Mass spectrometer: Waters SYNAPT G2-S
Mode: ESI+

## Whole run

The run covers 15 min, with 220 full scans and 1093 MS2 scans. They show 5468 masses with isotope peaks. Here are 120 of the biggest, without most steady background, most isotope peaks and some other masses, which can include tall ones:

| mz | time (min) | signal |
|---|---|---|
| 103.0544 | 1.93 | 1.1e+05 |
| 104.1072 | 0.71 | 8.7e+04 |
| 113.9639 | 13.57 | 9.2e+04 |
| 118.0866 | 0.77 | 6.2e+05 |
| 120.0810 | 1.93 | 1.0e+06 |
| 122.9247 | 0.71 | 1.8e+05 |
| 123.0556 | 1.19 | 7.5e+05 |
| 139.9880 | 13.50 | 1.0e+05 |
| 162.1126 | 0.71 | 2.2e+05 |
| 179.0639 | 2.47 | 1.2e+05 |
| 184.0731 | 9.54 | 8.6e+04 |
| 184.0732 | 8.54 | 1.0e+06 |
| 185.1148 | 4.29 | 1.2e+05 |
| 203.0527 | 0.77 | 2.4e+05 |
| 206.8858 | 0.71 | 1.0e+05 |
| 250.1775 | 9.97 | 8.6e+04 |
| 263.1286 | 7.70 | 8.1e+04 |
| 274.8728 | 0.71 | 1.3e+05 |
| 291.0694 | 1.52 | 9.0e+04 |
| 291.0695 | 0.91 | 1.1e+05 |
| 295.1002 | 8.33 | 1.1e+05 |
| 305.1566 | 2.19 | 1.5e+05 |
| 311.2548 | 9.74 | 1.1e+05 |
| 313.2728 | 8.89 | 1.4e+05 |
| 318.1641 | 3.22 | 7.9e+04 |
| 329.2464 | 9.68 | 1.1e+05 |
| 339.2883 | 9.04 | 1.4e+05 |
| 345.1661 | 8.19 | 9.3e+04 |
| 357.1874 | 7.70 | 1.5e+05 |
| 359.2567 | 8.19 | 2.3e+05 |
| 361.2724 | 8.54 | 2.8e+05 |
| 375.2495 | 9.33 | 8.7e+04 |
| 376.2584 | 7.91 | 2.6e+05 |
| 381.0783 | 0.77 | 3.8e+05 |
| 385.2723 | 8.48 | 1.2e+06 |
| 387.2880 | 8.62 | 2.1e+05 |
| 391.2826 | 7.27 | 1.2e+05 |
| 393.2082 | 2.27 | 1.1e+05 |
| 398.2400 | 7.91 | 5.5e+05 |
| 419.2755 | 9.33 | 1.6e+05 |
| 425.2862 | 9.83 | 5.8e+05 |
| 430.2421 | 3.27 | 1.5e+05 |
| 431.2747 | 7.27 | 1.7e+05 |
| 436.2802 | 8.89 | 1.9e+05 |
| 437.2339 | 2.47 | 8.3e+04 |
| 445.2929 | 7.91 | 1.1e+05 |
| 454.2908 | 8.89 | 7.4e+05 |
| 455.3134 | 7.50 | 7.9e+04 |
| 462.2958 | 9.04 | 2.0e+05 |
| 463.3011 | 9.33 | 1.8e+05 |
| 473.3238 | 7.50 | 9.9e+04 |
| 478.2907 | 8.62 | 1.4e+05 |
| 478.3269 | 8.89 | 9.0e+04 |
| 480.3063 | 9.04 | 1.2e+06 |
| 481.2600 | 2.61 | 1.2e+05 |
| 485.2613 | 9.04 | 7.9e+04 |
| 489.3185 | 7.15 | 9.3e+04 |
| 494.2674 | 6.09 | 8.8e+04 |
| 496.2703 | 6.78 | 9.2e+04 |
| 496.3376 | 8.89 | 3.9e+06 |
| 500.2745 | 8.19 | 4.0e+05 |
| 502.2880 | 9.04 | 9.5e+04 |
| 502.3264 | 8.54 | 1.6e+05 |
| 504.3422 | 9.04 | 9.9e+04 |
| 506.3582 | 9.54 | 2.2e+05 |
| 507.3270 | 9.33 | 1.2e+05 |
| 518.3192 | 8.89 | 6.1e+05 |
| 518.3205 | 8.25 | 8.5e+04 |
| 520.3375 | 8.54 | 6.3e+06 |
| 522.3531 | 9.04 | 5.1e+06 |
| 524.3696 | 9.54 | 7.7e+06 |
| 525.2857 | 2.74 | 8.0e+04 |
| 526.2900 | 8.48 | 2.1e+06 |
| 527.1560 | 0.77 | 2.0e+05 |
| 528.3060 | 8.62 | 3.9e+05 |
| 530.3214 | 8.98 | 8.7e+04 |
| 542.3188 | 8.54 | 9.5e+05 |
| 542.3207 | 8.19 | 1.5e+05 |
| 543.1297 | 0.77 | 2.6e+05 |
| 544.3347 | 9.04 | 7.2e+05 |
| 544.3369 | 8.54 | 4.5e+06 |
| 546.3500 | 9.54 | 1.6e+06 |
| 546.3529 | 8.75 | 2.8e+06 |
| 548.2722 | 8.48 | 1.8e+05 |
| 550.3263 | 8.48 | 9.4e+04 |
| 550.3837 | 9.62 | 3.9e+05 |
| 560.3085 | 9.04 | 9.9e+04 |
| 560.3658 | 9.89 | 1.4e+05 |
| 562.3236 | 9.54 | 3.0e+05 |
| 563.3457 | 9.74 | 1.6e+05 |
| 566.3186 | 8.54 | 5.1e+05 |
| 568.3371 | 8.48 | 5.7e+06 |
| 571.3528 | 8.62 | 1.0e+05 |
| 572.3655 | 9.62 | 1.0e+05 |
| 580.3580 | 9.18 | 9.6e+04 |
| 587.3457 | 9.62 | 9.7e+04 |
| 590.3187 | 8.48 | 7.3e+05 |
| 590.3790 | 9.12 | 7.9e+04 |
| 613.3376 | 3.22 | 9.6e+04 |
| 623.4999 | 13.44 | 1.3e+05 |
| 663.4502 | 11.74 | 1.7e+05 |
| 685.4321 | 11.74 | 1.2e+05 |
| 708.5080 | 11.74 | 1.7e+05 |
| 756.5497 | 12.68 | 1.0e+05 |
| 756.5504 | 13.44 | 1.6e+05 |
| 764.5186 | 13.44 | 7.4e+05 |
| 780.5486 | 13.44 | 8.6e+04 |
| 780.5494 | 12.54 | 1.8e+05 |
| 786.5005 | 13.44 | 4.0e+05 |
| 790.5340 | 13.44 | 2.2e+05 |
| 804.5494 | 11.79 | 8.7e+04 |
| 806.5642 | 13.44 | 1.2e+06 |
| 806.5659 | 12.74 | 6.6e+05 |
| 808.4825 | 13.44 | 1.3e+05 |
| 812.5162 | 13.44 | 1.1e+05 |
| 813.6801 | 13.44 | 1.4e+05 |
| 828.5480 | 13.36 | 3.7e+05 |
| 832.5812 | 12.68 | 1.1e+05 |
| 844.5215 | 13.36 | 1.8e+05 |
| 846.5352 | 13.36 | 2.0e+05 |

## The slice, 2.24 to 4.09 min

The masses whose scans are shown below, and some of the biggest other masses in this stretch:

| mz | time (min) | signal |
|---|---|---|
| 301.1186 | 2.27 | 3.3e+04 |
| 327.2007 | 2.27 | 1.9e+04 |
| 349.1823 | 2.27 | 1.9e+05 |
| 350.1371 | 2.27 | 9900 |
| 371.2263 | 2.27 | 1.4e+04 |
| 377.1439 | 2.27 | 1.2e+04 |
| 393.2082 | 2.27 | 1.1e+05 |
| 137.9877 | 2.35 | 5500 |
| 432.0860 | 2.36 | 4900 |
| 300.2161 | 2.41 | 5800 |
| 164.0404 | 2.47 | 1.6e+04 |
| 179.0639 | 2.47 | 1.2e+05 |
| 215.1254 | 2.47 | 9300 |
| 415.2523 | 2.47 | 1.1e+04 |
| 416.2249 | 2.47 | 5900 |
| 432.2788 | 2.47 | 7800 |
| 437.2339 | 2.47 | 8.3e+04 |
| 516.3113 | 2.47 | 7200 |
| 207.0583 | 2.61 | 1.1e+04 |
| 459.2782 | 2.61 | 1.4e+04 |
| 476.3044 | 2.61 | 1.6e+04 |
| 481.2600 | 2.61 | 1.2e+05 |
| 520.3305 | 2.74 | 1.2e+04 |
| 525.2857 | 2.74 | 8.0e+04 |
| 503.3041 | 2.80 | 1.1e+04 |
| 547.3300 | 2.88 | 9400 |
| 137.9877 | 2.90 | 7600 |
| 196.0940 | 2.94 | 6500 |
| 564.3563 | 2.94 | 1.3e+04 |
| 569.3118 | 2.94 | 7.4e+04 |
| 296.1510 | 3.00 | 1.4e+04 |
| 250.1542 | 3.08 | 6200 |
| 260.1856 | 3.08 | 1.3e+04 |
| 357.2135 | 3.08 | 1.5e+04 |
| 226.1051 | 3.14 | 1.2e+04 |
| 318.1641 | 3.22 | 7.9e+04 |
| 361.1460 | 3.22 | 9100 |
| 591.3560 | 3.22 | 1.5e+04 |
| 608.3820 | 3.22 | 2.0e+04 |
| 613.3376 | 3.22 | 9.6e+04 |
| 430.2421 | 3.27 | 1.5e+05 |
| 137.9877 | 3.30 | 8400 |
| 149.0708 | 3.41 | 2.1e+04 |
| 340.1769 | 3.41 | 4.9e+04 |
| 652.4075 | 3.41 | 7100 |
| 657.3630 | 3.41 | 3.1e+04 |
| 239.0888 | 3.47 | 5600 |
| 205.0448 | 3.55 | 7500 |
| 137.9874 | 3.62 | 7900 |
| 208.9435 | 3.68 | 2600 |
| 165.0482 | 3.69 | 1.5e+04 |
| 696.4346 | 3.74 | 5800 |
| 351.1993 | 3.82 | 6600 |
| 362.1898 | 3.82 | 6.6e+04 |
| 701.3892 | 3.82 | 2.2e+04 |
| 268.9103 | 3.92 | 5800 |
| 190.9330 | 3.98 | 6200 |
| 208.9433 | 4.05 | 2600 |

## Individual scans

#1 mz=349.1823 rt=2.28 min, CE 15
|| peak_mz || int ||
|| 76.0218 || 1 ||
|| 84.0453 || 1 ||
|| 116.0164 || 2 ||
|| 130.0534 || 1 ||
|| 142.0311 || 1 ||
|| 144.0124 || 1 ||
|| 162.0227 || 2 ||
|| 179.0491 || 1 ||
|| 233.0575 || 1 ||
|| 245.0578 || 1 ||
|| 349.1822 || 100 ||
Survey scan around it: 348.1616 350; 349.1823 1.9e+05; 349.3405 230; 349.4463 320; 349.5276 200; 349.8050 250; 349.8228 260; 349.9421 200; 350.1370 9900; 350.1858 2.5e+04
Tentative composition C14H30NaO8+. This ion alone may not settle the call.

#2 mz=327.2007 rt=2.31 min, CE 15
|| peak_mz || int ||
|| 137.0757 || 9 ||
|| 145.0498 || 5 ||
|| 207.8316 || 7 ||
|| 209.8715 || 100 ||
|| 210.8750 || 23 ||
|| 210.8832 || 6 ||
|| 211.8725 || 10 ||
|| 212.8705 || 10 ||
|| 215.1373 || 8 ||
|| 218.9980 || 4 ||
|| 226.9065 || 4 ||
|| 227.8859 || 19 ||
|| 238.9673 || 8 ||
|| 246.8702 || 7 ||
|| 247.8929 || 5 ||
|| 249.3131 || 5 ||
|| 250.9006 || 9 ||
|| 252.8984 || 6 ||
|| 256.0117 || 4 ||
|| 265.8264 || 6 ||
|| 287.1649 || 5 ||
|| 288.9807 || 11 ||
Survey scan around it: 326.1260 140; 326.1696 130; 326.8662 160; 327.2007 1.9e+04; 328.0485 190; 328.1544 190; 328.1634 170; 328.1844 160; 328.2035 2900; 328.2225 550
Tentative composition C14H31O8+. This scan alone may not settle the call. Some main peaks are unassigned, so the spectrum may be mixed.

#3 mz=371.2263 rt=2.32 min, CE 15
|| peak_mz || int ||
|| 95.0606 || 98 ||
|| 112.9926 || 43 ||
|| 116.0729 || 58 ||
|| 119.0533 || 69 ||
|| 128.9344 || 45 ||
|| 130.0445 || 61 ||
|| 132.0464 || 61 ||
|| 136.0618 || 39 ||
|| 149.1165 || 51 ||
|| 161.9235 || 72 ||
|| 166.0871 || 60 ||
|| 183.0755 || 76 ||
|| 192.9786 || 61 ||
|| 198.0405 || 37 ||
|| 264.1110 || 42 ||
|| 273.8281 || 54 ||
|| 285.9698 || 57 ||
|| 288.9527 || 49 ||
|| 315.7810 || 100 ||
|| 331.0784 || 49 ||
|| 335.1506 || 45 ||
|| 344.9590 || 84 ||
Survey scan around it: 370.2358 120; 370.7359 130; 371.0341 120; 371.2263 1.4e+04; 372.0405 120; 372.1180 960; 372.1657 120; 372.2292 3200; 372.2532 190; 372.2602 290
No confident formula. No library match.

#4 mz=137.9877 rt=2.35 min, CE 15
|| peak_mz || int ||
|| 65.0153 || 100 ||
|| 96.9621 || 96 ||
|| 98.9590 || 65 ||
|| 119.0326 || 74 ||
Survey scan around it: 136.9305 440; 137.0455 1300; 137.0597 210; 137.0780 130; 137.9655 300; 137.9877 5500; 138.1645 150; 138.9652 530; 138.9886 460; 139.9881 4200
Reads as inorganic or metal-containing ion. This scan alone may not settle the call. (p = 0.78)

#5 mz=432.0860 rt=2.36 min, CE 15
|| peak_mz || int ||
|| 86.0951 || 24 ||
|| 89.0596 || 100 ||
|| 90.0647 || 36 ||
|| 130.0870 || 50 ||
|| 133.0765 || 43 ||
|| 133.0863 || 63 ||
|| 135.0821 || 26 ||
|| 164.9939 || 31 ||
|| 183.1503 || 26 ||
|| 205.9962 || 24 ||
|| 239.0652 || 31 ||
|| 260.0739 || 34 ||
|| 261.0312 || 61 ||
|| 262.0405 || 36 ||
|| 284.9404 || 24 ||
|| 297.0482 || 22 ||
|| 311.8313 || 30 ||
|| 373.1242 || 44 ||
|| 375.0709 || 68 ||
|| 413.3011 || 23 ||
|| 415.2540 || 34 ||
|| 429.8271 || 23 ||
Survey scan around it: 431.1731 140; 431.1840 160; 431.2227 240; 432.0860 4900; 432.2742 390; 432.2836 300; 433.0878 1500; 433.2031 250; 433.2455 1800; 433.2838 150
No confident formula. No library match.

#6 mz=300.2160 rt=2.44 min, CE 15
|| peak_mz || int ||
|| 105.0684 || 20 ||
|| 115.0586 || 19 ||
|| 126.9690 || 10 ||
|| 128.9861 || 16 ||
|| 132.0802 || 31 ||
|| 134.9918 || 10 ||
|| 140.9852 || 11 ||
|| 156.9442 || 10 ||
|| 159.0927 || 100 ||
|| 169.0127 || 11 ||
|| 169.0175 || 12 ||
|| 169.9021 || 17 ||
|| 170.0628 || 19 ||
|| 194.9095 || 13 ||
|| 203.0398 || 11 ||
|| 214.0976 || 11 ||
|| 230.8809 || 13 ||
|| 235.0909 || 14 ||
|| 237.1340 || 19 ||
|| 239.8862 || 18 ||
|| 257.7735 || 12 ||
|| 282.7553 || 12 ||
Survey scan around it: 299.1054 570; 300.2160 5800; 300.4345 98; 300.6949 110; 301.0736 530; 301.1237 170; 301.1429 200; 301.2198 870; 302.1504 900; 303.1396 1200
Tentative composition C16H30NO4+. This scan alone may not settle the call. Some main peaks are unassigned, so the spectrum may be mixed.

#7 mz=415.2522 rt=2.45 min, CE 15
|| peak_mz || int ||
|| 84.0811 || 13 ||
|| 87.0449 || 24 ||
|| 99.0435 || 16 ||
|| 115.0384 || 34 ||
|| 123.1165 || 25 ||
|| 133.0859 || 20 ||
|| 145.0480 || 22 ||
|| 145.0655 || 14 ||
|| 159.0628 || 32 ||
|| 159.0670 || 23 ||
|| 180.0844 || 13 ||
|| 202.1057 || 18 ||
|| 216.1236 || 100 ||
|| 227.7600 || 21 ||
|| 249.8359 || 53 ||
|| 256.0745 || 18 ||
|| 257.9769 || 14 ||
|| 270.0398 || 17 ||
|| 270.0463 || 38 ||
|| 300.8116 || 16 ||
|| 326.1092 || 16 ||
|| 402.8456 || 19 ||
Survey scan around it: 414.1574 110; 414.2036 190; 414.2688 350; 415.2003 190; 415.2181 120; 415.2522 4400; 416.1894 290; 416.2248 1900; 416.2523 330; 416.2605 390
No confident formula. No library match.

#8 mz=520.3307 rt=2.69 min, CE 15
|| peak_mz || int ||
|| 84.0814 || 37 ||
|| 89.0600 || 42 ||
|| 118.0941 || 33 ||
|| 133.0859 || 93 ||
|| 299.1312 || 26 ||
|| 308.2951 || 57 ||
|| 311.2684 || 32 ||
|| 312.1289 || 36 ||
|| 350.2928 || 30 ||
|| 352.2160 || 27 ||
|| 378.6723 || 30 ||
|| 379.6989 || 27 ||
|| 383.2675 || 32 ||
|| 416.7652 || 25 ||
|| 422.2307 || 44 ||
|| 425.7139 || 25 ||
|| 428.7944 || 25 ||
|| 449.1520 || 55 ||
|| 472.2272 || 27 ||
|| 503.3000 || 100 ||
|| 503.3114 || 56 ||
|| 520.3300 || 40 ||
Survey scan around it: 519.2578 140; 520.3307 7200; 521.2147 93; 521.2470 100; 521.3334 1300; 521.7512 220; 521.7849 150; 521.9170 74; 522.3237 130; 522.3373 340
Tentative composition C22H50NO12+.

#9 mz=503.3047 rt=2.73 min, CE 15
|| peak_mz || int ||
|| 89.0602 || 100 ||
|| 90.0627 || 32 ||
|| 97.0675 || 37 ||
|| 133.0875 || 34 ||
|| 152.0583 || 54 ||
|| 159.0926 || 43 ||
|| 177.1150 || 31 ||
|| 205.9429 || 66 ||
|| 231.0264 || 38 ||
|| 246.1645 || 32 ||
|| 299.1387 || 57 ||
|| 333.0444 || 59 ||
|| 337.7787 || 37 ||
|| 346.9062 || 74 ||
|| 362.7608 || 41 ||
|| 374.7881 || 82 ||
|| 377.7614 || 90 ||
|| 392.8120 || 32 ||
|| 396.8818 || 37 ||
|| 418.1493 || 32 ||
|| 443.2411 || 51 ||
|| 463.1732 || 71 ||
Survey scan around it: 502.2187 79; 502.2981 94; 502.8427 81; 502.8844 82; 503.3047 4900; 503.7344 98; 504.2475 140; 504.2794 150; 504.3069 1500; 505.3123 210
Elutes with scan 8, and together they fit one molecule, C22H46O12, as [M+NH4]+ there and [M+H]+ here. The ion is then C22H47O12+.

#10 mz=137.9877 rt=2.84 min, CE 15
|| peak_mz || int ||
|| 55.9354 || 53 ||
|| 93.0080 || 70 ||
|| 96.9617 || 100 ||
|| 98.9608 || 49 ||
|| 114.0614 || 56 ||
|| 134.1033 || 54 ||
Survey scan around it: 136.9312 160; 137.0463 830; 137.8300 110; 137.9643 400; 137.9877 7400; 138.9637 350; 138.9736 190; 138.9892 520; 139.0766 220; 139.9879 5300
Reads as inorganic or metal-containing ion. This scan alone may not settle the call. (p = 0.78)

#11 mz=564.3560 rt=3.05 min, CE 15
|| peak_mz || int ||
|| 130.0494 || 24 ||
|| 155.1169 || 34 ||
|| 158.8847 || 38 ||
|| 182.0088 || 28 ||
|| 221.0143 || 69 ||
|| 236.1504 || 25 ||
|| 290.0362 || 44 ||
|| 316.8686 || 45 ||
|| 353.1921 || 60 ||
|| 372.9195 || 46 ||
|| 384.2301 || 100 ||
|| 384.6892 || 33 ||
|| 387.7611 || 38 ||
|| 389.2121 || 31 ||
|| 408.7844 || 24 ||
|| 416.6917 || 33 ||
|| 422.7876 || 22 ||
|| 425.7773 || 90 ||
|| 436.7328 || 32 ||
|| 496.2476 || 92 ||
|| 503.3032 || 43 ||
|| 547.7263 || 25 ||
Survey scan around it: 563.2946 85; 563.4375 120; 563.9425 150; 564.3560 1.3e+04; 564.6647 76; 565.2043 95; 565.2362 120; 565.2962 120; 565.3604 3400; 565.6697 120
Tentative composition C24H54NO13+. This scan alone may not settle the call. Some main peaks are unassigned, so the spectrum may be mixed.

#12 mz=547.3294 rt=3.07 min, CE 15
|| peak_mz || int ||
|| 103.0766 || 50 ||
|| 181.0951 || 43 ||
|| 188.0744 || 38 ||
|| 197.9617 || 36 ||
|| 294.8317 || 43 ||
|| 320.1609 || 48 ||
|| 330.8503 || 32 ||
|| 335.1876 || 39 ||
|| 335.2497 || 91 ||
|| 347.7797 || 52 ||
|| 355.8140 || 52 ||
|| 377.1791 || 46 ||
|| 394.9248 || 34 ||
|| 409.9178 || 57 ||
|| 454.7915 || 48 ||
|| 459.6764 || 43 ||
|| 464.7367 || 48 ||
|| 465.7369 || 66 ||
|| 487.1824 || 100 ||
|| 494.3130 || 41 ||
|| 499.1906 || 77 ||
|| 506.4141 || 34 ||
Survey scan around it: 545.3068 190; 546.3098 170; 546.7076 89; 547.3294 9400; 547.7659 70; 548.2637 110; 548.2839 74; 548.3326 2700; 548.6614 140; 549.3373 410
Tentative composition C24H51O13+. This scan alone may not settle the call. Some main peaks are unassigned, so the spectrum may be mixed.

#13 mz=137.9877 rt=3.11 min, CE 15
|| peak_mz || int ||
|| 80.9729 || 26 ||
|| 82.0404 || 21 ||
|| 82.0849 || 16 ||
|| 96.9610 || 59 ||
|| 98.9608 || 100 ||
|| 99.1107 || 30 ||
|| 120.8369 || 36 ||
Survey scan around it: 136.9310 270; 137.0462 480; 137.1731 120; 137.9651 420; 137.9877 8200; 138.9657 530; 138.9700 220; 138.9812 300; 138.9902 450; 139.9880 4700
Reads as inorganic or metal-containing ion. This scan alone may not settle the call. (p = 0.78)

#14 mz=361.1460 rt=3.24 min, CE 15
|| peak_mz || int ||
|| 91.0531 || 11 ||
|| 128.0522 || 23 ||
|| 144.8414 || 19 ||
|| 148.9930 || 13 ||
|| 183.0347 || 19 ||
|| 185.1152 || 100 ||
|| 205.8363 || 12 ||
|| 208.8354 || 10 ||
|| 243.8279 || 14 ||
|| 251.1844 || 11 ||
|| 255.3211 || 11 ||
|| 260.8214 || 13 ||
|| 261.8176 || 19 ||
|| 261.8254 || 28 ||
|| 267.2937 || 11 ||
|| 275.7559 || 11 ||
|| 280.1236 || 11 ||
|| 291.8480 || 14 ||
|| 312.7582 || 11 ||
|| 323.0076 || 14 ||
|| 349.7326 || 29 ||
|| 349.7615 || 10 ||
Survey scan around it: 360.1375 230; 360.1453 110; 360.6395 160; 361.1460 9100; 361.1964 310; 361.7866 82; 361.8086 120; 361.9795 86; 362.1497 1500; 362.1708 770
Precursor loses C6H8O6 to 185.1152. No confident formula. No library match.

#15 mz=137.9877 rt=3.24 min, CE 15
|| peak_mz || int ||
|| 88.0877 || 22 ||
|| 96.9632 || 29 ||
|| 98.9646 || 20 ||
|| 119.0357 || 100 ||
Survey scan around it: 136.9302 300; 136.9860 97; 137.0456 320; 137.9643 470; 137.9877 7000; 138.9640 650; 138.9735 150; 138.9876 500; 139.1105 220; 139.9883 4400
Reads as inorganic or metal-containing ion. This scan alone may not settle the call. (p = 0.78)

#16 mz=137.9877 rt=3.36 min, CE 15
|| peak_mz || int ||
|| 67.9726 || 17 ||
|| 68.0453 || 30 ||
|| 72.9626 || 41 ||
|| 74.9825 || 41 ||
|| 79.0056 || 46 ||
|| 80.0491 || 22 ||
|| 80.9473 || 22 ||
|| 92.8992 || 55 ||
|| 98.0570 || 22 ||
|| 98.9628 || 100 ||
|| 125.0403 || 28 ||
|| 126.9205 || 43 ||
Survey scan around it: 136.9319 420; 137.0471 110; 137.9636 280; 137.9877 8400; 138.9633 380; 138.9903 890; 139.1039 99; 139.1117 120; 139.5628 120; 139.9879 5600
Reads as inorganic or metal-containing ion. This scan alone may not settle the call. (p = 0.78)

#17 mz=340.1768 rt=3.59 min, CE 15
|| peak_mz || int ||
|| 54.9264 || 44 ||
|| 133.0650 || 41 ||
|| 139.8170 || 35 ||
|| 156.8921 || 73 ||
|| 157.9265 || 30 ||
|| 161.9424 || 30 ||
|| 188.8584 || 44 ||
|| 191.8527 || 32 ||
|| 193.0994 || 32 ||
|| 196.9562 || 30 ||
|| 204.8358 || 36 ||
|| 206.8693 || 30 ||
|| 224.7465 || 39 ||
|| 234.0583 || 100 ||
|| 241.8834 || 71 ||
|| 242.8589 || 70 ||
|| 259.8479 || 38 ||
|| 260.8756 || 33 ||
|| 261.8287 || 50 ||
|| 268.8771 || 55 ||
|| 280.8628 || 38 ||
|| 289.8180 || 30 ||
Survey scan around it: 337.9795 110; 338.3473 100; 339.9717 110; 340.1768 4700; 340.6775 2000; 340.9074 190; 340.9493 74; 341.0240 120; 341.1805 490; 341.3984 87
Reads as multiply charged ion. This ion alone may not settle the call. (p = 0.90)

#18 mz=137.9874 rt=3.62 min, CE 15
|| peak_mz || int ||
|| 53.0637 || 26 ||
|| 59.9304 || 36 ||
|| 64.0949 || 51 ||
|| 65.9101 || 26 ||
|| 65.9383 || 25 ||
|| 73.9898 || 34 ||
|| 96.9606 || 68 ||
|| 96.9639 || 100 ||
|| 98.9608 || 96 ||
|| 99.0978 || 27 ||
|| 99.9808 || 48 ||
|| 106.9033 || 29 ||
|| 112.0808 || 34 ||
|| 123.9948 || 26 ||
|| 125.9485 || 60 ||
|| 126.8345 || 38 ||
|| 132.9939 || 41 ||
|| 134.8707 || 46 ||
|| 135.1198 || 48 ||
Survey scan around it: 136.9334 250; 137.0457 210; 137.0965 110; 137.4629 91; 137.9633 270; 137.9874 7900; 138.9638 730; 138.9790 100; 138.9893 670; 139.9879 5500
Reads as inorganic or metal-containing ion. This scan alone may not settle the call. (p = 0.78)

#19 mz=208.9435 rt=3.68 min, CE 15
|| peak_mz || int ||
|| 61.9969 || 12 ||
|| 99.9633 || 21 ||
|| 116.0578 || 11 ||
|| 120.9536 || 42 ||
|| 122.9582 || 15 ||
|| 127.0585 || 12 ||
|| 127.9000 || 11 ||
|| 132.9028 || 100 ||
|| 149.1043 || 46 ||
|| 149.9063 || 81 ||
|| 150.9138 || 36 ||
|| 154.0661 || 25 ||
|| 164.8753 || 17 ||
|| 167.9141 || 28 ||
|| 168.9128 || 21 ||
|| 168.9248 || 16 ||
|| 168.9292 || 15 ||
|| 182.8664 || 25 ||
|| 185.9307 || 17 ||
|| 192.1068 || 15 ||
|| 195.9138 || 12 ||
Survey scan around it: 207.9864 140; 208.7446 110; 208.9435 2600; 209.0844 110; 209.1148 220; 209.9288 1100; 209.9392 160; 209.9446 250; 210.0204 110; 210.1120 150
Reads as inorganic or metal-containing ion. This scan alone may not settle the call. (p = 0.78)

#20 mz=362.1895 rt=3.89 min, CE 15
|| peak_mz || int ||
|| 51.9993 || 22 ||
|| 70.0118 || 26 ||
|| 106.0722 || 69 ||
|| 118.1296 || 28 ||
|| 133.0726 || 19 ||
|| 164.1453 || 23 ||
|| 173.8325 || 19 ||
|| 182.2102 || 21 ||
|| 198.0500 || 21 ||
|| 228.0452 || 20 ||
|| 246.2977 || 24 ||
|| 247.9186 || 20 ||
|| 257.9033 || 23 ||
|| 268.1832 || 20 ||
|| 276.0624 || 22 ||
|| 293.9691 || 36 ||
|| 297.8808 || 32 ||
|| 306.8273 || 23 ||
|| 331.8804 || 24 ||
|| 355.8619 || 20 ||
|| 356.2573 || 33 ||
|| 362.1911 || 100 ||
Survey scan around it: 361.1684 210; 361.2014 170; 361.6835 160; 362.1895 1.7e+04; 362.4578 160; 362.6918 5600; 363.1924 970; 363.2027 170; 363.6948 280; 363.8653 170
Reads as multiply charged ion. This ion alone may not settle the call. (p = 0.90)

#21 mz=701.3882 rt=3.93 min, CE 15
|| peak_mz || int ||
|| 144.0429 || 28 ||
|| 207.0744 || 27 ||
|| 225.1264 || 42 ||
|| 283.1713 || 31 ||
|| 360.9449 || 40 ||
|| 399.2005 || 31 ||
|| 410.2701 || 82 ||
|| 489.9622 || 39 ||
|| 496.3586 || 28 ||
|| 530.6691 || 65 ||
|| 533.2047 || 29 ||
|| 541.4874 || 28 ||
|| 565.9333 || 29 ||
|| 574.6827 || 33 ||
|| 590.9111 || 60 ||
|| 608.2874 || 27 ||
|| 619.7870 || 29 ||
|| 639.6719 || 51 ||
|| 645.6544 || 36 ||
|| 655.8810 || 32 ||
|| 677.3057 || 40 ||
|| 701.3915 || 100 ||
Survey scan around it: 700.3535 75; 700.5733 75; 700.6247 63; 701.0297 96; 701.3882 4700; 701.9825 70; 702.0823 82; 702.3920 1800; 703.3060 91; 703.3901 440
Tentative composition C30H62NaO16+. This ion alone may not settle the call. Some main peaks are unassigned, so the spectrum may be mixed.

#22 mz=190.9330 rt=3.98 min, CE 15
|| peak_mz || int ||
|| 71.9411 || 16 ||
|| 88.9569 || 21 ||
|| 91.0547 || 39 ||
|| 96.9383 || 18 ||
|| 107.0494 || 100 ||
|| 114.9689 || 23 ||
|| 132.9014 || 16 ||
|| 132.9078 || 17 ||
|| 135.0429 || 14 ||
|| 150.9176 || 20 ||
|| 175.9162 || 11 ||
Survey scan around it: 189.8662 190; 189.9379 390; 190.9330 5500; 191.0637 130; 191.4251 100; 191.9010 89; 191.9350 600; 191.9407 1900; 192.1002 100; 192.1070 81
No confident formula. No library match.

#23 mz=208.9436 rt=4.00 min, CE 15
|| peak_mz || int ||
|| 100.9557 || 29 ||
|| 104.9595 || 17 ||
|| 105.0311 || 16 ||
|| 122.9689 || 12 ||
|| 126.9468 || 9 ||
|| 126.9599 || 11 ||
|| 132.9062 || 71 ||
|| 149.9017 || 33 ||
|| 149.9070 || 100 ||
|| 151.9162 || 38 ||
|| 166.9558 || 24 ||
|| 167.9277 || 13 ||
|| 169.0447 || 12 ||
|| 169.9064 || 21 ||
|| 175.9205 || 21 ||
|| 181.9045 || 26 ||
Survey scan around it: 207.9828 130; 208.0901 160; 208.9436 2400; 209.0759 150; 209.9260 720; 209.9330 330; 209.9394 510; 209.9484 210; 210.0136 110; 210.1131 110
Reads as inorganic or metal-containing ion. This scan alone may not settle the call. (p = 0.78)

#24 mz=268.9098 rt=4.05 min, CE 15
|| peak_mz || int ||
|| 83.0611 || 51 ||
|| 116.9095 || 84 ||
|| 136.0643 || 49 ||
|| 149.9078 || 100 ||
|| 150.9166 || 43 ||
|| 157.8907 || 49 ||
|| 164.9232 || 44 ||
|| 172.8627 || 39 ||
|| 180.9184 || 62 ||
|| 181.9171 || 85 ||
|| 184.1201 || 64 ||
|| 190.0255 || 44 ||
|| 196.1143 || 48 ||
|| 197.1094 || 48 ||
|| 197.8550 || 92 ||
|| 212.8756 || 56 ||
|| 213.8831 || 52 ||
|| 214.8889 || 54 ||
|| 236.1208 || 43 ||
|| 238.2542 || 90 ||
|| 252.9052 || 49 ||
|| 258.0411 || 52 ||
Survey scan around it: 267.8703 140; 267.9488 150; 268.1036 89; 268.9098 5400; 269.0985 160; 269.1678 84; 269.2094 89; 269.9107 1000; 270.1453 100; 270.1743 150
No confident formula. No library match.

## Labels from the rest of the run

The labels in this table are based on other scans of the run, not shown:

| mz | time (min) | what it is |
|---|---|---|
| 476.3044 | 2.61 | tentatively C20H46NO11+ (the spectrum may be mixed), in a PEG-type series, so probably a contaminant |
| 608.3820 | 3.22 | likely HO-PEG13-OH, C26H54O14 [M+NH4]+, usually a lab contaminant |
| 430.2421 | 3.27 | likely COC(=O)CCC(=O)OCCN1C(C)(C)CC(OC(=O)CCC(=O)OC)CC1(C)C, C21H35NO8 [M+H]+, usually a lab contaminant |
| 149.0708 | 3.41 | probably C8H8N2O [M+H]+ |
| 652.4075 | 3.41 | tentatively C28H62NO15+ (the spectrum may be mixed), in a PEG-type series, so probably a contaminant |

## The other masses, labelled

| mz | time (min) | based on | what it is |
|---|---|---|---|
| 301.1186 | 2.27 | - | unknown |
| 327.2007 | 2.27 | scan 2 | tentatively C14H31O8+ (the spectrum may be mixed), in a PEG-type series, so probably a contaminant |
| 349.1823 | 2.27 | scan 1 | tentatively C14H30NaO8+ |
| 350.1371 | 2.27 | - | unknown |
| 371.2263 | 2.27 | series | likely an ethoxylated polymer, one of a series with steps of C2H4O |
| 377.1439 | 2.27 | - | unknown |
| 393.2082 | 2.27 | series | likely an ethoxylated polymer, one of a series with steps of C2H4O |
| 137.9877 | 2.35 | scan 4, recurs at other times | probably an inorganic or metal-containing ion (perhaps background, or a peak's tail) |
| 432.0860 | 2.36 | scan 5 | unknown |
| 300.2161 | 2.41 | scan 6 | tentatively C16H30NO4+ (the spectrum may be mixed) |
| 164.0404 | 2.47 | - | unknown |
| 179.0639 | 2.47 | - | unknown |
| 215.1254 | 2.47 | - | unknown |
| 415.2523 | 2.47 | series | likely an ethoxylated polymer, one of a series with steps of C2H4O |
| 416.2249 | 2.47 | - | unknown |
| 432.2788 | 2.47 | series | likely an ethoxylated polymer, one of a series with steps of C2H4O |
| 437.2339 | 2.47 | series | likely an ethoxylated polymer, one of a series with steps of C2H4O |
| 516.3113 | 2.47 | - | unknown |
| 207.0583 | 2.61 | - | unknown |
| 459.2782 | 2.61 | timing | probably [M+H]+ of the molecule that gives 476.3044 (tentatively C20H42O11), in a PEG-type series, so probably a contaminant |
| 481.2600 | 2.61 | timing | probably [M+Na]+ of the molecule that gives 476.3044 (tentatively C20H42O11), in a PEG-type series, so probably a contaminant |
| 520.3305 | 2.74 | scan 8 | tentatively C22H50NO12+, which with 503.3041 and 525.2857 fits [M+NH4]+ of C22H46O12, in a PEG-type series, so probably a contaminant |
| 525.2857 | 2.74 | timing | probably [M+Na]+ of the molecule that gives 520.3305 (tentatively C22H46O12), in a PEG-type series, so probably a contaminant |
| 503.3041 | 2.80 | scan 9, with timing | probably [M+H]+ of the molecule that gives 520.3305 (tentatively C22H46O12), in a PEG-type series, so probably a contaminant |
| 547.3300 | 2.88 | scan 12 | tentatively C24H51O13+ (the spectrum may be mixed), in a PEG-type series, so probably a contaminant |
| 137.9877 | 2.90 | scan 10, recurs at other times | probably an inorganic or metal-containing ion (perhaps background, or a peak's tail) |
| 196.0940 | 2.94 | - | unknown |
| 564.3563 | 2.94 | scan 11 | tentatively C24H54NO13+ (the spectrum may be mixed), in a PEG-type series, so probably a contaminant |
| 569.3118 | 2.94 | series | likely an ethoxylated polymer, one of a series with steps of C2H4O |
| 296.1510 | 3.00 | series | likely an ethoxylated polymer, one of a series with steps of C2H4O |
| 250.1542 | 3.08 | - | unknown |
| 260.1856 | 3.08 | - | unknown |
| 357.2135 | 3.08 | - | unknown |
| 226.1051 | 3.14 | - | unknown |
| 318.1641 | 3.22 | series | likely an ethoxylated polymer, one of a series with steps of C2H4O |
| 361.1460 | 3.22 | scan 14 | unknown |
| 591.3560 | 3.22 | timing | probably [M+H]+ of the molecule that gives 608.3820 (likely HO-PEG13-OH), usually a lab contaminant |
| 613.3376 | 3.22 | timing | probably [M+Na]+ of the molecule that gives 608.3820 (likely HO-PEG13-OH), usually a lab contaminant |
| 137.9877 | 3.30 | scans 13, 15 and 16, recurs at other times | probably an inorganic or metal-containing ion (perhaps background, or a peak's tail) |
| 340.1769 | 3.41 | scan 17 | probably a multiply charged ion, in a PEG-type series, so probably a contaminant |
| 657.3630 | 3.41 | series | likely an ethoxylated polymer, one of a series with steps of C2H4O |
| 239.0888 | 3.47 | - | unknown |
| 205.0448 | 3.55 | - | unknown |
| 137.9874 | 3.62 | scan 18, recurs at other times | probably an inorganic or metal-containing ion (perhaps background, or a peak's tail) |
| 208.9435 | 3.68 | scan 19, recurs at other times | probably an inorganic or metal-containing ion (perhaps background, or a peak's tail) |
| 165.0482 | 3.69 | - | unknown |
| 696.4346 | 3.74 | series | likely an ethoxylated polymer, one of a series with steps of C2H4O |
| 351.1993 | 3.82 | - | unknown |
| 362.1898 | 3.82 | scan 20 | probably a multiply charged ion, in a PEG-type series, so probably a contaminant |
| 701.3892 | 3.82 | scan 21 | tentatively C30H62NaO16+ (the spectrum may be mixed), in a PEG-type series, so probably a contaminant |
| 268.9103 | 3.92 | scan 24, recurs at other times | unknown (perhaps background, or a peak's tail) |
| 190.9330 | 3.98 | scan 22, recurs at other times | unknown (perhaps background, or a peak's tail) |
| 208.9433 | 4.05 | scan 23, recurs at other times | probably an inorganic or metal-containing ion (perhaps background, or a peak's tail) |

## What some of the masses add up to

- At 2.61 min, 3 masses probably come from one molecule, C20H42O11, in a PEG-type series, so probably a contaminant: 476.3044 [M+NH4]+, 459.2782 [M+H]+ and 481.2600 [M+Na]+.
- At 2.74 min, 3 masses probably come from one molecule, C22H46O12, in a PEG-type series, so probably a contaminant: 520.3305 [M+NH4]+, 503.3041 [M+H]+ and 525.2857 [M+Na]+.
- At 3.22 min, 3 masses probably come from one molecule, likely HO-PEG13-OH (C26H54O14), usually a lab contaminant: 608.3820 [M+NH4]+, 591.3560 [M+H]+ and 613.3376 [M+Na]+.